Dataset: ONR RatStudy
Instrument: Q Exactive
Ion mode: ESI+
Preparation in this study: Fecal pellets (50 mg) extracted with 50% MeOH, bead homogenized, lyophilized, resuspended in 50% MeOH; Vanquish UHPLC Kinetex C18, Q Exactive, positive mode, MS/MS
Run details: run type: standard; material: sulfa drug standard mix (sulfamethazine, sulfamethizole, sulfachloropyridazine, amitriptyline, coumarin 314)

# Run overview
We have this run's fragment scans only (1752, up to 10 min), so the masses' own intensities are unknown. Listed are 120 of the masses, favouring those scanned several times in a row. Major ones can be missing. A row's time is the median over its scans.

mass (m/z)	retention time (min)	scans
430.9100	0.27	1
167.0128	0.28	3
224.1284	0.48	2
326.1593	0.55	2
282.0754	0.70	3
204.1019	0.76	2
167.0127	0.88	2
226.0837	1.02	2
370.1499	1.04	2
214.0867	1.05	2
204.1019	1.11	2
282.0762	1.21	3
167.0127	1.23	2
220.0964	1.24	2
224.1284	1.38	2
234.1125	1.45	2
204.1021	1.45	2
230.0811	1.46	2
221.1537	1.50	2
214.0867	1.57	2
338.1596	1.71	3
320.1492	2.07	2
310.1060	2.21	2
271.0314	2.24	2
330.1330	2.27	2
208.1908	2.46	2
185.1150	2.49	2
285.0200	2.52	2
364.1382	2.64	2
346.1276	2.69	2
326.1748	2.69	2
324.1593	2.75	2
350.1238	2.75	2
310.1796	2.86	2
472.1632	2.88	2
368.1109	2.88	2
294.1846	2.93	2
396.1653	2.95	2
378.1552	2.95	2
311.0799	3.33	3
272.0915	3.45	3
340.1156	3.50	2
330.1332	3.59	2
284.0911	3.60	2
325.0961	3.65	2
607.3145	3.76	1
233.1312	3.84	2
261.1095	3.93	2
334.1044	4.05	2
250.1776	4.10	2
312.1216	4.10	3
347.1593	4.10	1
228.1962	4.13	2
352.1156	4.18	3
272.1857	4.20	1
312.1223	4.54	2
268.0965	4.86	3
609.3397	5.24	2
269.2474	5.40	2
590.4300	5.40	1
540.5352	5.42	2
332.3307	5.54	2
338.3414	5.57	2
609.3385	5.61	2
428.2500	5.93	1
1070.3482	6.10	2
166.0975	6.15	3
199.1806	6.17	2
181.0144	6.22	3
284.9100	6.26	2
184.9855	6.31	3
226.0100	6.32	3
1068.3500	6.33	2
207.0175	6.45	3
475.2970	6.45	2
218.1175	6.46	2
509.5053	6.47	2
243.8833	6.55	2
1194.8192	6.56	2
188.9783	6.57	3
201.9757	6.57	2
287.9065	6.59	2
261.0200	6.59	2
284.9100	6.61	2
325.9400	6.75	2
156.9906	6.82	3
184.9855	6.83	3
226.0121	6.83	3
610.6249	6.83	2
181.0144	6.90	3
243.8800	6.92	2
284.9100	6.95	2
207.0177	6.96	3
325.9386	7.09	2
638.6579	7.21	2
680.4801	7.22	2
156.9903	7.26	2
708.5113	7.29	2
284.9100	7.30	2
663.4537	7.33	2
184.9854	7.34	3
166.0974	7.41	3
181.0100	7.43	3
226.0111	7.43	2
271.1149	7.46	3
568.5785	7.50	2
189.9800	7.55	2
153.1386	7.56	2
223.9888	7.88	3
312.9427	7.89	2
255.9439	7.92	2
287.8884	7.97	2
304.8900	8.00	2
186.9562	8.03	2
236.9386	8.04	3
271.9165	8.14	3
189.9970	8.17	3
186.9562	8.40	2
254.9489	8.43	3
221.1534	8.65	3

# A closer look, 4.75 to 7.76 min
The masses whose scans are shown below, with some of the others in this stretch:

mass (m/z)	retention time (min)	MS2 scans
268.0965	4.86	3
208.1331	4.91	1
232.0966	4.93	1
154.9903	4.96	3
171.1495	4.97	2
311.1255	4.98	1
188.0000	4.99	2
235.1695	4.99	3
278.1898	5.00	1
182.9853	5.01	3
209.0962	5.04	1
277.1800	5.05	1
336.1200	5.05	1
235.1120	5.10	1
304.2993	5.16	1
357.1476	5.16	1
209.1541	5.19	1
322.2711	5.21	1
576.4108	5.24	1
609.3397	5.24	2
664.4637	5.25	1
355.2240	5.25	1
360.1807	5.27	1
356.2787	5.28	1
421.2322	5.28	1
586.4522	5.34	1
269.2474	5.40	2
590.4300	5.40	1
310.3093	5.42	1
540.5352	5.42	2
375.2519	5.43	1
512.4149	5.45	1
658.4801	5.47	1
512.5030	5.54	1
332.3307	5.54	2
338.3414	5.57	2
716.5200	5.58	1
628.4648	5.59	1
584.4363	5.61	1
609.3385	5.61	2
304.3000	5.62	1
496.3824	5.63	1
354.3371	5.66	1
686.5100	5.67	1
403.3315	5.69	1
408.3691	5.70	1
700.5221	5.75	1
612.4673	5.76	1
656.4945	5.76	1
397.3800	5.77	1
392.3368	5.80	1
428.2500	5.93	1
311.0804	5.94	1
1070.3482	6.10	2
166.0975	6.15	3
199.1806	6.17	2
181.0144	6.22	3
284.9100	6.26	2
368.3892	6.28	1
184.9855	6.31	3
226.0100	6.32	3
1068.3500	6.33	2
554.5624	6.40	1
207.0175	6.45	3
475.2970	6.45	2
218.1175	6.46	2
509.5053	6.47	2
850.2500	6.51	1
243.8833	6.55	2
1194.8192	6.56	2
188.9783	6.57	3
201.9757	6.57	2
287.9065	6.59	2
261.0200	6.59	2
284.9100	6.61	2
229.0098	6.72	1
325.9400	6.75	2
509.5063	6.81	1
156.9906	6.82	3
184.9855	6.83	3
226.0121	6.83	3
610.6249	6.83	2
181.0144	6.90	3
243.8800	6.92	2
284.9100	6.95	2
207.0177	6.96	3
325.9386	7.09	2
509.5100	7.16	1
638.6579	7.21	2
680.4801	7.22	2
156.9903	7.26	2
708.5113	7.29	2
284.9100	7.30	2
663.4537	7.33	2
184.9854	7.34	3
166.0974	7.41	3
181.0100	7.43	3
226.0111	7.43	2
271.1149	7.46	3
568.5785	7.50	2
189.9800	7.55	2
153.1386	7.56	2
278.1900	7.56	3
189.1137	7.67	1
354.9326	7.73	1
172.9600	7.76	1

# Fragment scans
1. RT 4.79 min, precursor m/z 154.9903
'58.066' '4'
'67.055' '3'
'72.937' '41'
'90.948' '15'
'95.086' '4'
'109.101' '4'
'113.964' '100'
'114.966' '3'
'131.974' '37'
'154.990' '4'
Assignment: Reads as inorganic or metal-containing ion. (p = 0.80)

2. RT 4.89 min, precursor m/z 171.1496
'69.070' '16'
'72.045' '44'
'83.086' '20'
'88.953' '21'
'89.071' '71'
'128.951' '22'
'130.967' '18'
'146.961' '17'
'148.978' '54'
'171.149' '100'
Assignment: C9H19N2O+; most likely C9H18N2O as [M+H]+. No structure assigned. (p = 0.71).
Peak formulas, by exact mass: 69.070 C5H9+; 72.045 C3H6NO+ loss of C6H13N; 83.086 C6H11+ loss of C3H8N2O; 89.071 C3H9N2O+ loss of C6H10; 171.149 C9H19N2O+ precursor

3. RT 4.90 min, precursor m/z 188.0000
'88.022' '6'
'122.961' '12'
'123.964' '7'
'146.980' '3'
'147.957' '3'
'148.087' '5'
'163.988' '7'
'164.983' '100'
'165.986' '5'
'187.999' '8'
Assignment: Reads as inorganic or metal-containing ion. (p = 0.80)

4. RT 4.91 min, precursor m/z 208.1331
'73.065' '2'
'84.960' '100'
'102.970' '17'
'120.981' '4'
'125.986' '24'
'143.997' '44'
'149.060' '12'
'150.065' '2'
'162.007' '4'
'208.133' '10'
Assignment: Best ion formula, uncertain: C12H18NO2+. Some main peaks are unassigned, so the spectrum may be mixed.

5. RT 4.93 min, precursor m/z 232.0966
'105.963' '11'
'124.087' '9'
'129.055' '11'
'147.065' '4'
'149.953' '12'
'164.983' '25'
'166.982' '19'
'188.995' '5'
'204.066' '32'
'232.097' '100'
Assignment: Precursor loses C2H4 to 204.066.

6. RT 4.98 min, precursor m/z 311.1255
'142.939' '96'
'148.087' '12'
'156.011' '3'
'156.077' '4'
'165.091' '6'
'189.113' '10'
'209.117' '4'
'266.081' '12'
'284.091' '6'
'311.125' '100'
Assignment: Best ion formula, uncertain: C11H23N2O6S+. The call may need more than this one scan.

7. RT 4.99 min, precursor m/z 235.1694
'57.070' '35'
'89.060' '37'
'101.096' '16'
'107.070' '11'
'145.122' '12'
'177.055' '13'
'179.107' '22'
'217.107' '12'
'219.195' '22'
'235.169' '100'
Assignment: C15H23O2+; most likely C15H22O2 as [M+H]+. No structure assigned. (p = 0.89).
Peak formulas, by exact mass: 57.070 C4H9+; 101.096 C6H13O+; 145.122 C8H17O2+ loss of C7H6; 179.107 C11H15O2+ loss of C4H8; 235.169 C15H23O2+ precursor
Possible structures for C15H22O2 [M+H]+ (probability): 3,5-Ditert-butyl-4-hydroxybenzaldehyde, CC(C)(C)c1cc(C=O)cc(C(C)(C)C)c1O 0.10; 3,5-Di-tert-butylsalicylaldehyde, CC(C)(C)c1cc(C=O)c(O)c(C(C)(C)C)c1 0.07; other 0.83

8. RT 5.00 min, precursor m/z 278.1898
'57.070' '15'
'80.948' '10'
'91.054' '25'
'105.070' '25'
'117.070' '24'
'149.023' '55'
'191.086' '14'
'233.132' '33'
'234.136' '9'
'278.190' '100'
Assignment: The ion is C20H24N+. (p = 1.00).
Peak formulas, by exact mass: 57.070 C4H9+; 91.054 C7H7+; 105.070 C8H9+; 117.070 C9H9+; 191.086 C15H11+ loss of C5H13N; 233.132 C18H17+ loss of C2H7N; 278.190 C20H24N+ precursor

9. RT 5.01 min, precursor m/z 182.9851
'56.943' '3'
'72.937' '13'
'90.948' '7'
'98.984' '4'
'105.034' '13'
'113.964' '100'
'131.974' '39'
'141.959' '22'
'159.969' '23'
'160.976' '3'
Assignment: Reads as inorganic or metal-containing ion. (p = 0.80)

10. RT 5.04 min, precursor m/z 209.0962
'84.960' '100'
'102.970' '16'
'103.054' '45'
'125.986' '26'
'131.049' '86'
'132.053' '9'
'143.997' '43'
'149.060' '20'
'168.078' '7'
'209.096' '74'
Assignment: Reads as calcium adduct ion (CaC9H17N2O+). (p = 0.62)

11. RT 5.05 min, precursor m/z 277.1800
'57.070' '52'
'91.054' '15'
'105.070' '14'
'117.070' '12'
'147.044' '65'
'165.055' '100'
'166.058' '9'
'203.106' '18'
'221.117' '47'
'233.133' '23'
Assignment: [M+H]+ of C17H24O3; best candidate, uncertain: 3,5-Di-tert-butyl-4-hydroxycinnamic acid, (E)-, CC(C)(C)c1cc(C=CC(=O)O)cc(C(C)(C)C)c1O. (p = 0.70). Class: Cinnamic acids and derivatives.
Peak formulas, by exact mass: 57.070 C4H9+; 91.054 C7H7+; 105.070 C8H9+; 117.070 C9H9+; 147.044 C9H7O2+; 165.055 C9H9O3+; 203.106 C13H15O2+ loss of C4H10O; 221.117 C13H17O3+ loss of C4H8
Possible structures for C17H24O3 [M+H]+ (probability): 3,5-Di-tert-butyl-4-hydroxycinnamic acid, (E)-, CC(C)(C)c1cc(C=CC(=O)O)cc(C(C)(C)C)c1O 0.70; 6,8-ditert-butyl-2-hydroxy-2,3-dihydrochromen-4-one, CC(C)(C)c1cc2c(c(C(C)(C)C)c1)OC(O)CC2=O 0.04; other 0.26

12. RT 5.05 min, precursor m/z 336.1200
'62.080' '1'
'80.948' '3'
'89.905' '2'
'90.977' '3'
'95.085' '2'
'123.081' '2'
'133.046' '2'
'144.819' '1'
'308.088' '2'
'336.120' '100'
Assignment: The ion is C18H19NNaO4+. Another ion of the same compound would help confirm this.

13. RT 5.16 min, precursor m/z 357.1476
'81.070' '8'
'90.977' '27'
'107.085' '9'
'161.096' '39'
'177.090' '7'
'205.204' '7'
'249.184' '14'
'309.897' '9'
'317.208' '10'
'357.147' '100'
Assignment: Fragments with one fitting formula: 107.085 C8H11+, 81.070 C6H9+.

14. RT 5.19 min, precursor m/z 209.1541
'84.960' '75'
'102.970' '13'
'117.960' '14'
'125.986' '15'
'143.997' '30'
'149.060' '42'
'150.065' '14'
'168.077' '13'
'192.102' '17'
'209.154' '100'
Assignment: Best ion formula, uncertain: C13H21O2+. The call may need more than this one scan. Some main peaks are unassigned, so the spectrum may be mixed.

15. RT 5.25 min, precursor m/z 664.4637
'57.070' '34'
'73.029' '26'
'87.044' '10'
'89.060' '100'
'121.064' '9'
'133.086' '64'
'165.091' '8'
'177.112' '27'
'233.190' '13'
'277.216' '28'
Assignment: [M+NH4]+ of C34H62O11; best candidate, uncertain: Oxtoxynol-10, CC(C)(C)CC(C)(C)c1ccc(OCCOCCOCCOCCOCCOCCOCCOCCOCCOCCO)cc1. (p = 0.53).
Peak formulas, by exact mass: 57.070 C4H9+; 73.029 C3H5O2+; 87.044 C4H7O2+; 89.060 C4H9O2+; 121.064 C8H9O+; 133.086 C6H13O3+; 165.091 C10H13O2+; 177.112 C8H17O4+; 233.190 C16H25O+; 277.216 C18H29O2+
Possible structures for C34H62O11 [M+NH4]+ (probability): Oxtoxynol-10, CC(C)(C)CC(C)(C)c1ccc(OCCOCCOCCOCCOCCOCCOCCOCCOCCOCCO)cc1 0.53; CCCCCCCCc1ccc(OCCOCCOCCOCCOCCOCCOCCOCCOCCOCCO)cc1 0.08; other 0.39

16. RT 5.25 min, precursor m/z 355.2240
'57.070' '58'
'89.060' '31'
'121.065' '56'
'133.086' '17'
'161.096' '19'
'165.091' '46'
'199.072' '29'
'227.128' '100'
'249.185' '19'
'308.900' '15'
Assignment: Fragments with one fitting formula: 89.060 C4H9O2+, 57.070 C4H9+. Ranked ion formulas (unconfirmed): C18H31N2O5+ 0.16.

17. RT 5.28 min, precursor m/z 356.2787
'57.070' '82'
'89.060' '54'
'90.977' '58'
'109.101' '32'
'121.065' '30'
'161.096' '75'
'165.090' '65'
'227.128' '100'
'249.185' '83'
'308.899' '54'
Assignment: Best ion formula, uncertain: C20H38NO4+. (p = 0.89).
Peak formulas, by exact mass: 57.070 C4H9+; 109.101 C8H13+; 121.065 C8H9O+; 161.096 C11H13O+; 165.090 C10H13O2+; 227.128 C12H19O4+

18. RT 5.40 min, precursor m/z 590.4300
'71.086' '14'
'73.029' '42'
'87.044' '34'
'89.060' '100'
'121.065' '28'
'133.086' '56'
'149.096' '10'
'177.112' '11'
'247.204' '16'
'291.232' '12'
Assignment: [M+NH4]+ of C31H56O9; best candidate, uncertain: CCCCCCCCCc1ccc(OCCOCCOCCOCCOCCOCCOCCOCCO)cc1. (p = 0.53). Class: Phenol ethers. A better scan would help confirm this.
Peak formulas, by exact mass: 71.086 C5H11+; 73.029 C3H5O2+; 87.044 C4H7O2+; 121.065 C8H9O+; 149.096 C10H13O+; 247.204 C17H27O+; 291.232 C19H31O2+
Possible structures for C31H56O9 [M+NH4]+ (probability): CCCCCCCCCc1ccc(OCCOCCOCCOCCOCCOCCOCCOCCO)cc1 0.53; other 0.47

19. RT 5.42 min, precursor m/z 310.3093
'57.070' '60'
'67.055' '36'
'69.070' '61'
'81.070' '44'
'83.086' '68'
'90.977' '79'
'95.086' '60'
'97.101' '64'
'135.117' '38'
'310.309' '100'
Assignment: The ion is C20H40NO+. (p = 0.99).
Peak formulas, by exact mass: 57.070 C4H9+; 67.055 C5H7+; 69.070 C5H9+; 81.070 C6H9+; 83.086 C6H11+; 95.086 C7H11+; 97.101 C7H13+; 135.117 C10H15+; 310.309 C20H40NO+ precursor

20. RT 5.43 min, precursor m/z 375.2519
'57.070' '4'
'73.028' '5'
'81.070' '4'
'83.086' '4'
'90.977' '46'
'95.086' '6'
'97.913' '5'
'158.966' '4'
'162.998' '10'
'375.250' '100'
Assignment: Best ion formula, uncertain: C23H35O4+. A better scan would help confirm this.

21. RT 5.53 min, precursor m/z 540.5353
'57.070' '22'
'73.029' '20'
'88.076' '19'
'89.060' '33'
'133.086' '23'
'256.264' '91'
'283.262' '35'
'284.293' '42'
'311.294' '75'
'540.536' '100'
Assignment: The ion is C34H70NO3+. (p = 0.99).
Peak formulas, by exact mass: 57.070 C4H9+; 73.029 C3H5O2+; 88.076 C4H10NO+; 256.264 C16H34NO+; 283.262 C18H35O2+; 284.293 C18H38NO+; 311.294 C20H39O2+; 540.536 C34H70NO3+ precursor

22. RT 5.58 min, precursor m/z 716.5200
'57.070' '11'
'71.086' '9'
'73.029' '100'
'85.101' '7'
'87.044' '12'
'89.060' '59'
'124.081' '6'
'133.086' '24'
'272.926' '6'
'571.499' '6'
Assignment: C35H74NO13+; most likely C35H70O13 as [M+NH4]+. No structure assigned. (p = 0.96).
Peak formulas, by exact mass: 57.070 C4H9+; 71.086 C5H11+; 73.029 C3H5O2+; 85.101 C6H13+; 87.044 C4H7O2+; 89.060 C4H9O2+; 133.086 C6H13O3+
Possible structures for C35H70O13 [M+NH4]+ (probability): CCCCCCCCOCCOCCOCCOCCOCCOCCOCCOCCOCCOCCOCCC(=O)OC(C)(C)C 0.08; CCCCCCCCCCCCOCCOCCOCCOCCOCCOCCOCCOCCOCCOCCOCCC(=O)O 0.03; other 0.89

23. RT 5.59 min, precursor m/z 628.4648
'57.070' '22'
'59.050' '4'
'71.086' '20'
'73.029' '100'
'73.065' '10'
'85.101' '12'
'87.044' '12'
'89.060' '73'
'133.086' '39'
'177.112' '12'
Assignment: C31H66NO11+; most likely C31H62O11 as [M+NH4]+. No structure assigned. (p = 0.97).
Peak formulas, by exact mass: 57.070 C4H9+; 71.086 C5H11+; 73.029 C3H5O2+; 73.065 C4H9O+; 85.101 C6H13+; 87.044 C4H7O2+; 89.060 C4H9O2+; 133.086 C6H13O3+; 177.112 C8H17O4+

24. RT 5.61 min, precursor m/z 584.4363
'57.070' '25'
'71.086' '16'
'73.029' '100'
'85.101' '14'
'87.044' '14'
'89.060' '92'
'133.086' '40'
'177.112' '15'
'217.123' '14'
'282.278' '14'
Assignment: C29H62NO10+; most likely C29H58O10 as [M+NH4]+. No structure assigned. (p = 0.96).
Peak formulas, by exact mass: 57.070 C4H9+; 71.086 C5H11+; 73.029 C3H5O2+; 85.101 C6H13+; 87.044 C4H7O2+; 89.060 C4H9O2+; 133.086 C6H13O3+; 177.112 C8H17O4+; 217.123 C14H17O2+; 282.278 C18H36NO+
Possible structures for C29H58O10 [M+NH4]+ (probability): CCCCCCCCCCCC1OCC(COCCOCCOCCOCCOCCOCCOCCO)O1 0.07; CCCCCCCCCCCCOCCOCCOCCOCCOCCOCCOCCOCCOC=O (in silico) 0.06; CCCCCCCCCCOCCOCCOCCOCCOCCOCCOCCOCCC(=O)OCC 0.04; other 0.83

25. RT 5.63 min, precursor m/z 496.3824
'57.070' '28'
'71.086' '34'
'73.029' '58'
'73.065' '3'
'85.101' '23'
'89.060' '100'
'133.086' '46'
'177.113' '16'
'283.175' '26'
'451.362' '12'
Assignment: C25H54NO8+; most likely C25H50O8 as [M+NH4]+. No structure assigned. (p = 0.93). Class: Carboxylic acids and derivatives.
Peak formulas, by exact mass: 57.070 C4H9+; 71.086 C5H11+; 73.029 C3H5O2+; 85.101 C6H13+; 89.060 C4H9O2+; 133.086 C6H13O3+; 177.113 C8H17O4+; 283.175 C12H27O7+; 451.362 C24H51O7+ loss of CH3NO
Possible structures for C25H50O8 [M+NH4]+ (probability): CCCCCCCCCCCCOCCOCCOCCOCCOCCOCCOC=O (in silico) 0.18; other 0.82

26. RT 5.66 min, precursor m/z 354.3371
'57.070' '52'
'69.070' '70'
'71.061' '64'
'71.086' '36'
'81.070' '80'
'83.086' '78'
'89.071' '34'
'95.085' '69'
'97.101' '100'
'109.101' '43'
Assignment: The ion is C22H44NO2+. (p = 1.00).
Peak formulas, by exact mass: 57.070 C4H9+; 69.070 C5H9+; 71.086 C5H11+; 81.070 C6H9+; 83.086 C6H11+; 95.085 C7H11+; 97.101 C7H13+; 109.101 C8H13+

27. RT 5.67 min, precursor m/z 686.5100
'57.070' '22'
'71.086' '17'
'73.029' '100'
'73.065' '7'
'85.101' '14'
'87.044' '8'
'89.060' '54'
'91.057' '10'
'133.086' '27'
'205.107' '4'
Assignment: C34H72NO12+; most likely C34H68O12 as [M+NH4]+. No structure assigned. (p = 0.98).
Peak formulas, by exact mass: 57.070 C4H9+; 71.086 C5H11+; 73.029 C3H5O2+; 73.065 C4H9O+; 85.101 C6H13+; 87.044 C4H7O2+; 89.060 C4H9O2+; 133.086 C6H13O3+; 205.107 C9H17O5+
Possible structures for C34H68O12 [M+NH4]+ (probability): CCCCCCCCCCCCCOCCOCCOCCOCCOCCOCCOCCOCCOCCOCCC(=O)O 0.17; CCCCCCCCCCCCCOCCOCCOCCOCCOCCOCCOCCOCCOCCOCCOC=O (in silico) 0.12; other 0.71

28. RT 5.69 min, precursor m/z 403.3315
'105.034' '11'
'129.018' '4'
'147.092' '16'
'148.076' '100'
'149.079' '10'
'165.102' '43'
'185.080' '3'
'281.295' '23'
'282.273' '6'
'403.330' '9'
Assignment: C25H43N2O2+; most likely C25H42N2O2 as [M+H]+. No structure assigned. (p = 0.99). Class: Benzene and substituted derivatives.
Peak formulas, by exact mass: 105.034 C7H5O+; 147.092 C9H11N2+; 148.076 C9H10NO+; 165.102 C9H13N2O+; 281.295 C18H37N2+; 403.330 C25H43N2O2+ precursor

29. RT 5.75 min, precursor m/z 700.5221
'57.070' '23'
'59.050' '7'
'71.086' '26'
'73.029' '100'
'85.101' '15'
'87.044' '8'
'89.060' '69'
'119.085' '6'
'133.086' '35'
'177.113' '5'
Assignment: C35H74NO12+; most likely C35H70O12 as [M+NH4]+. No structure assigned. (p = 0.95).
Peak formulas, by exact mass: 57.070 C4H9+; 59.050 C3H7O+; 71.086 C5H11+; 73.029 C3H5O2+; 85.101 C6H13+; 87.044 C4H7O2+; 89.060 C4H9O2+; 119.085 C9H11+; 133.086 C6H13O3+; 177.113 C8H17O4+
Possible structures for C35H70O12 [M+NH4]+ (probability): CCCCCCCCCCCCOCCOCCOCCOCCOCCOCCOCCOCCOCCOCCC(=O)OCC 0.10; CCCCCCCCCCCCCOCCOCCOCCOCCOCCOCCOCCOCCOCCOCCC(=O)OC 0.07; other 0.83

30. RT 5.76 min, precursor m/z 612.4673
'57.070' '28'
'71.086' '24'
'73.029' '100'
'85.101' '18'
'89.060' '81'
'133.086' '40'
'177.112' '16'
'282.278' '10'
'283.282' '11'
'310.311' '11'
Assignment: C31H66NO10+; most likely C31H62O10 as [M+NH4]+. No structure assigned. (p = 0.95).
Peak formulas, by exact mass: 57.070 C4H9+; 71.086 C5H11+; 73.029 C3H5O2+; 85.101 C6H13+; 89.060 C4H9O2+; 133.086 C6H13O3+; 177.112 C8H17O4+; 282.278 C18H36NO+; 310.311 C20H40NO+

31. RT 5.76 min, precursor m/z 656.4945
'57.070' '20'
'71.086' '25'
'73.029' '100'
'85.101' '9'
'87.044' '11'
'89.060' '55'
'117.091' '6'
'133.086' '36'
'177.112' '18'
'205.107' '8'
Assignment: C33H70NO11+; most likely C33H66O11 as [M+NH4]+. No structure assigned. (p = 0.92).
Peak formulas, by exact mass: 57.070 C4H9+; 71.086 C5H11+; 73.029 C3H5O2+; 85.101 C6H13+; 87.044 C4H7O2+; 89.060 C4H9O2+; 117.091 C6H13O2+; 133.086 C6H13O3+; 177.112 C8H17O4+; 205.107 C9H17O5+
Possible structures for C33H66O11 [M+NH4]+ (probability): CCCCCCCCCCCCCOCCOCCOCCOCCOCCOCCOCCOCCOCCC(=O)OC 0.05; CCCCCCCCCCCCCOCCOCCOCCOCCOCCOCCOCCOCCOCCOC(C)=O 0.05; CCCCCCCCCCOCCOCCOCCOCCOCCOCCOCCOCCOCCC(=O)OC(C)(C)C 0.03; other 0.87

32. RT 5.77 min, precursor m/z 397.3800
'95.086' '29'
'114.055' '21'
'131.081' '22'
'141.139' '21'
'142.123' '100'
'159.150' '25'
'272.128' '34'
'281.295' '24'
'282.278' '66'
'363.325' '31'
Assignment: C24H49N2O2+; most likely C24H48N2O2 as [M+H]+. No structure assigned. (p = 0.92). Class: Fatty Acyls.
Peak formulas, by exact mass: 95.086 C7H11+; 114.055 C5H8NO2+; 131.081 C5H11N2O2+; 141.139 C8H17N2+; 142.123 C8H16NO+; 159.150 C8H19N2O+; 281.295 C18H37N2+; 282.278 C18H36NO+
Possible structures for C24H48N2O2 [M+H]+ (probability): CCCCCCCCCCCCCCCC(=O)NCCNC(=O)CCCCC (in silico) 0.13; other 0.87

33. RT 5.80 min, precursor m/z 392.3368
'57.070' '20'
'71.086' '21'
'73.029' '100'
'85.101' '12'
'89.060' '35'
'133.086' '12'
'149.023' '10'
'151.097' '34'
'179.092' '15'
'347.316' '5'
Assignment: C21H46NO5+; most likely C21H42O5 as [M+NH4]+. No structure assigned. (p = 0.73).
Peak formulas, by exact mass: 57.070 C4H9+; 71.086 C5H11+; 73.029 C3H5O2+; 85.101 C6H13+; 151.097 C6H15O4+; 179.092 C7H15O5+; 347.316 C20H43O4+ loss of CH3NO
Possible structures for C21H42O5 [M+NH4]+ (probability): CCCCCCCCCCCCCCOCCOCCOCCOC=O (in silico) 0.17; other 0.83

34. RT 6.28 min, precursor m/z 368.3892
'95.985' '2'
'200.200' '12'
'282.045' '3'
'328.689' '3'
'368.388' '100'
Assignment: The ion is C24H50NO+. (p = 0.96).
Peak formulas, by exact mass: 200.200 C12H26NO+; 368.388 C24H50NO+ precursor
Possible structures for C24H49NO [M+H]+ (probability): N-dodecyldodecanamide, CCCCCCCCCCCCNC(=O)CCCCCCCCCCC 0.37; other 0.63

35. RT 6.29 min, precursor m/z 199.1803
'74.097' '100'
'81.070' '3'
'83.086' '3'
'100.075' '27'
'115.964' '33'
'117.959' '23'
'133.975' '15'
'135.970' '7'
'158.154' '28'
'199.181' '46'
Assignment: C11H23N2O+; most likely C11H22N2O as [M+H]+. No structure assigned. (p = 0.94). Class: Organic carbonic acids and derivatives.
Peak formulas, by exact mass: 74.097 C4H12N+; 100.075 C5H10NO+ loss of C6H13N; 158.154 C9H20NO+ loss of C2H3N; 199.181 C11H23N2O+ precursor
Possible structures for C11H22N2O [M+H]+ (probability): 3-cyclohexyl-1,1-diethylurea, CCN(CC)C(=O)NC1CCCCC1 0.19; other 0.81

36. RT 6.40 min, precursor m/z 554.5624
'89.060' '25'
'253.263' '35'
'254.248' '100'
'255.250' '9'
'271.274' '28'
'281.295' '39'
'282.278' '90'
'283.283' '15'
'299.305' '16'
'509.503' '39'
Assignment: The ion is C34H72N3O2+. Another ion of the same compound would help confirm this. (p = 0.90).
Peak formulas, by exact mass: 253.263 C16H33N2+; 254.248 C16H32NO+; 271.274 C16H35N2O+; 281.295 C18H37N2+; 282.278 C18H36NO+; 299.305 C18H39N2O+; 509.503 C32H65N2O2+ loss of C2H7N

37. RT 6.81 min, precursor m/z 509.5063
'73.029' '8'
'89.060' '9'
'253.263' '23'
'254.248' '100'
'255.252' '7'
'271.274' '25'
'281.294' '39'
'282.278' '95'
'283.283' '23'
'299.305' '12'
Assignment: C32H65N2O2+; most likely C32H64N2O2 as [M+H]+. No structure assigned. (p = 0.91). Class: Fatty Acyls.
Peak formulas, by exact mass: 73.029 C3H5O2+; 253.263 C16H33N2+; 254.248 C16H32NO+; 271.274 C16H35N2O+; 281.294 C18H37N2+; 282.278 C18H36NO+; 299.305 C18H39N2O+
Possible structures for C32H64N2O2 [M+H]+ (probability): N-[2-(tetradecanoylamino)ethyl]hexadecanamide, CCCCCCCCCCCCCCCC(=O)NCCNC(=O)CCCCCCCCCCCCC 0.50; other 0.50

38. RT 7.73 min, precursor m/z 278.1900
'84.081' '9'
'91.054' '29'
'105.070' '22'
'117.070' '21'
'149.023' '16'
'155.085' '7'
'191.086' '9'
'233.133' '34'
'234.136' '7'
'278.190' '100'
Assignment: The ion is C20H24N+. (p = 1.00). Class: Dibenzocycloheptenes.
Peak formulas, by exact mass: 84.081 C5H10N+; 91.054 C7H7+; 105.070 C8H9+; 117.070 C9H9+; 155.085 C12H11+; 191.086 C15H11+ loss of C5H13N; 233.133 C18H17+ loss of C2H7N; 278.190 C20H24N+ precursor

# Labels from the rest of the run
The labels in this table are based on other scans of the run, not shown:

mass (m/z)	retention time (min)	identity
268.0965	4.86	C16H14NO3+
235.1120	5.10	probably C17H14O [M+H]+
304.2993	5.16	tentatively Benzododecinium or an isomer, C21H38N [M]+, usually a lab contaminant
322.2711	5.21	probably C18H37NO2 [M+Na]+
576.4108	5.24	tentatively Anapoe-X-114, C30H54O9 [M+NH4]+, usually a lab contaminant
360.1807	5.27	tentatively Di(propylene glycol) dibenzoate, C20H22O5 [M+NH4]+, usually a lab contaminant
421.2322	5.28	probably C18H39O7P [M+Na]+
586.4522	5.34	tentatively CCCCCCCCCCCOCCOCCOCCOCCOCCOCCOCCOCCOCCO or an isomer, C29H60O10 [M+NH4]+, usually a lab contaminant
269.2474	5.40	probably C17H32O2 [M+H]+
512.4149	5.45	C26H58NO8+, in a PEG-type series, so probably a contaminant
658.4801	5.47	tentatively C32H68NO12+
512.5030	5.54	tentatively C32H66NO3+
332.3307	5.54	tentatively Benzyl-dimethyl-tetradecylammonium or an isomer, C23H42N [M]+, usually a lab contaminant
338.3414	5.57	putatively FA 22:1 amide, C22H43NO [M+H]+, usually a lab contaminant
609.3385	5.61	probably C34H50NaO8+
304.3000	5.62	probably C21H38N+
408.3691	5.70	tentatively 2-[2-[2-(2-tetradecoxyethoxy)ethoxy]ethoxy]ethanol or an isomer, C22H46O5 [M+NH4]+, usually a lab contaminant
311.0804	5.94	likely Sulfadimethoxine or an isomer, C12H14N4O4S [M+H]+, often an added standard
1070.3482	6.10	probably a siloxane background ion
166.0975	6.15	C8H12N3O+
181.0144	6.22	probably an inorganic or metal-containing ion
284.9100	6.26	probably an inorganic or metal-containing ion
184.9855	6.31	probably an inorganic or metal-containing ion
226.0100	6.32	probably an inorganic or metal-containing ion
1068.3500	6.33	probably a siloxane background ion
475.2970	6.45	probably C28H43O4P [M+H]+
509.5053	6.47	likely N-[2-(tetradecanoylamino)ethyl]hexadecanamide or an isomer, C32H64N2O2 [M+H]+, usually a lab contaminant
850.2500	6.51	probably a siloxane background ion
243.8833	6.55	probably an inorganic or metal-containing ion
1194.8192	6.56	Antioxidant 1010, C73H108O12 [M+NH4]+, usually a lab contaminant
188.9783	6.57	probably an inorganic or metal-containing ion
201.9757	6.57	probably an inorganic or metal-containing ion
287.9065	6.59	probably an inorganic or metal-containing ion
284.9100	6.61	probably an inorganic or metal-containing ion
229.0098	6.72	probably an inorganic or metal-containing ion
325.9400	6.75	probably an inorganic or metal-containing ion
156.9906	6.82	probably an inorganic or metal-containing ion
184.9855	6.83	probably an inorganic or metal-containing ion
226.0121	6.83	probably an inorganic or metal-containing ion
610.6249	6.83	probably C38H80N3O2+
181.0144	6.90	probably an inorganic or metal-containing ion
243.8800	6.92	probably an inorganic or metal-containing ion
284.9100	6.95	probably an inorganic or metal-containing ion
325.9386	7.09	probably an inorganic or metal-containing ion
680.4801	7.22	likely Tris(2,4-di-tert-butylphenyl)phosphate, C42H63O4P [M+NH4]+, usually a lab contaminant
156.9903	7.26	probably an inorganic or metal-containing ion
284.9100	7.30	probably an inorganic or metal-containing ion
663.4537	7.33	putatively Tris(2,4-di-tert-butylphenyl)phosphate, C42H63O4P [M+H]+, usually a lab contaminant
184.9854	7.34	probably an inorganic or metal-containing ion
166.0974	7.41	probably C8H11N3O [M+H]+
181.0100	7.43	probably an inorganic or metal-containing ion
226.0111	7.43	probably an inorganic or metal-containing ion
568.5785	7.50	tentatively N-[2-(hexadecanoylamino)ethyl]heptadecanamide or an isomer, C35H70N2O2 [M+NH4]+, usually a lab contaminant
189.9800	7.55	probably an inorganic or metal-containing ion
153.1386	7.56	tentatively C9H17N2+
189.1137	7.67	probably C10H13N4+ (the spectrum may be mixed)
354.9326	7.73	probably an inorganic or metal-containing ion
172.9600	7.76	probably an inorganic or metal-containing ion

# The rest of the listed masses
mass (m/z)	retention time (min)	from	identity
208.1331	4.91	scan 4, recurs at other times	tentatively C12H18NO2+ (the spectrum may be mixed) (perhaps background, or a peak's tail)
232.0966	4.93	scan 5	unknown
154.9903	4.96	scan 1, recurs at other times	probably an inorganic or metal-containing ion (perhaps background, or a peak's tail)
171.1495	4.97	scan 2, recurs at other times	probably C9H18N2O [M+H]+ (perhaps background, or a peak's tail)
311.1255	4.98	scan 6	tentatively C11H23N2O6S+
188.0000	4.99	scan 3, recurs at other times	probably an inorganic or metal-containing ion (perhaps background, or a peak's tail)
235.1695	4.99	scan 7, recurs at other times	probably C15H22O2 [M+H]+ (perhaps background, or a peak's tail)
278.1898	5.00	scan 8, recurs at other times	C20H24N+ (perhaps background, or a peak's tail)
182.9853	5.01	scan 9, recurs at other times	probably an inorganic or metal-containing ion (perhaps background, or a peak's tail)
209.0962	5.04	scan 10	probably a calcium adduct ion
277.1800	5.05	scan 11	tentatively 3,5-Di-tert-butyl-4-hydroxycinnamic acid, (E)-, C17H24O3 [M+H]+, usually a lab contaminant
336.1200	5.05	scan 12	probably C18H19NNaO4+
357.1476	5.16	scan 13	unknown
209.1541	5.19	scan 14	tentatively C13H21O2+ (the spectrum may be mixed)
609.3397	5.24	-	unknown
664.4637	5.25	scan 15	tentatively Oxtoxynol-10, C34H62O11 [M+NH4]+, usually a lab contaminant
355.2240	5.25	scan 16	unknown
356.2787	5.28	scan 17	tentatively C20H38NO4+
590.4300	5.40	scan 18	tentatively CCCCCCCCCc1ccc(OCCOCCOCCOCCOCCOCCOCCOCCO)cc1, C31H56O9 [M+NH4]+, usually a lab contaminant
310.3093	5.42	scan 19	C20H40NO+
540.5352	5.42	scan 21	C34H70NO3+
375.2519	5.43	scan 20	tentatively C23H35O4+
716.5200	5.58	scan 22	probably C35H70O13 [M+NH4]+
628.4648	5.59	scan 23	probably C31H62O11 [M+NH4]+, in a PEG-type series, so probably a contaminant
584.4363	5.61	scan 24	probably C29H58O10 [M+NH4]+, in a PEG-type series, so probably a contaminant
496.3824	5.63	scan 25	probably C25H50O8 [M+NH4]+, in a PEG-type series, so probably a contaminant
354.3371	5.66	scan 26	C22H44NO2+
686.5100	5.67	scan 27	probably C34H68O12 [M+NH4]+
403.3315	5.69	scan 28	probably C25H42N2O2 [M+H]+
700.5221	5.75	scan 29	probably C35H70O12 [M+NH4]+, in a PEG-type series, so probably a contaminant
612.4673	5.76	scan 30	probably C31H62O10 [M+NH4]+, in a PEG-type series, so probably a contaminant
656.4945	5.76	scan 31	probably C33H66O11 [M+NH4]+, in a PEG-type series, so probably a contaminant
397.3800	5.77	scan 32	probably C24H48N2O2 [M+H]+
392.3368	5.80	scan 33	probably C21H42O5 [M+NH4]+, in a PEG-type series, so probably a contaminant
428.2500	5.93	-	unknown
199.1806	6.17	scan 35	probably C11H22N2O [M+H]+
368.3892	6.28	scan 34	C24H50NO+
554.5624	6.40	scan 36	probably C34H72N3O2+
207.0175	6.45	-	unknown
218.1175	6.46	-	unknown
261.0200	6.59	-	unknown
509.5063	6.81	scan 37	probably C32H64N2O2 [M+H]+
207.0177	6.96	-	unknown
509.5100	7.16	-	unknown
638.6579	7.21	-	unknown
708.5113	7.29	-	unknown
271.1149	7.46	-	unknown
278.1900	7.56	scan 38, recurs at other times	C20H24N+ (perhaps background, or a peak's tail)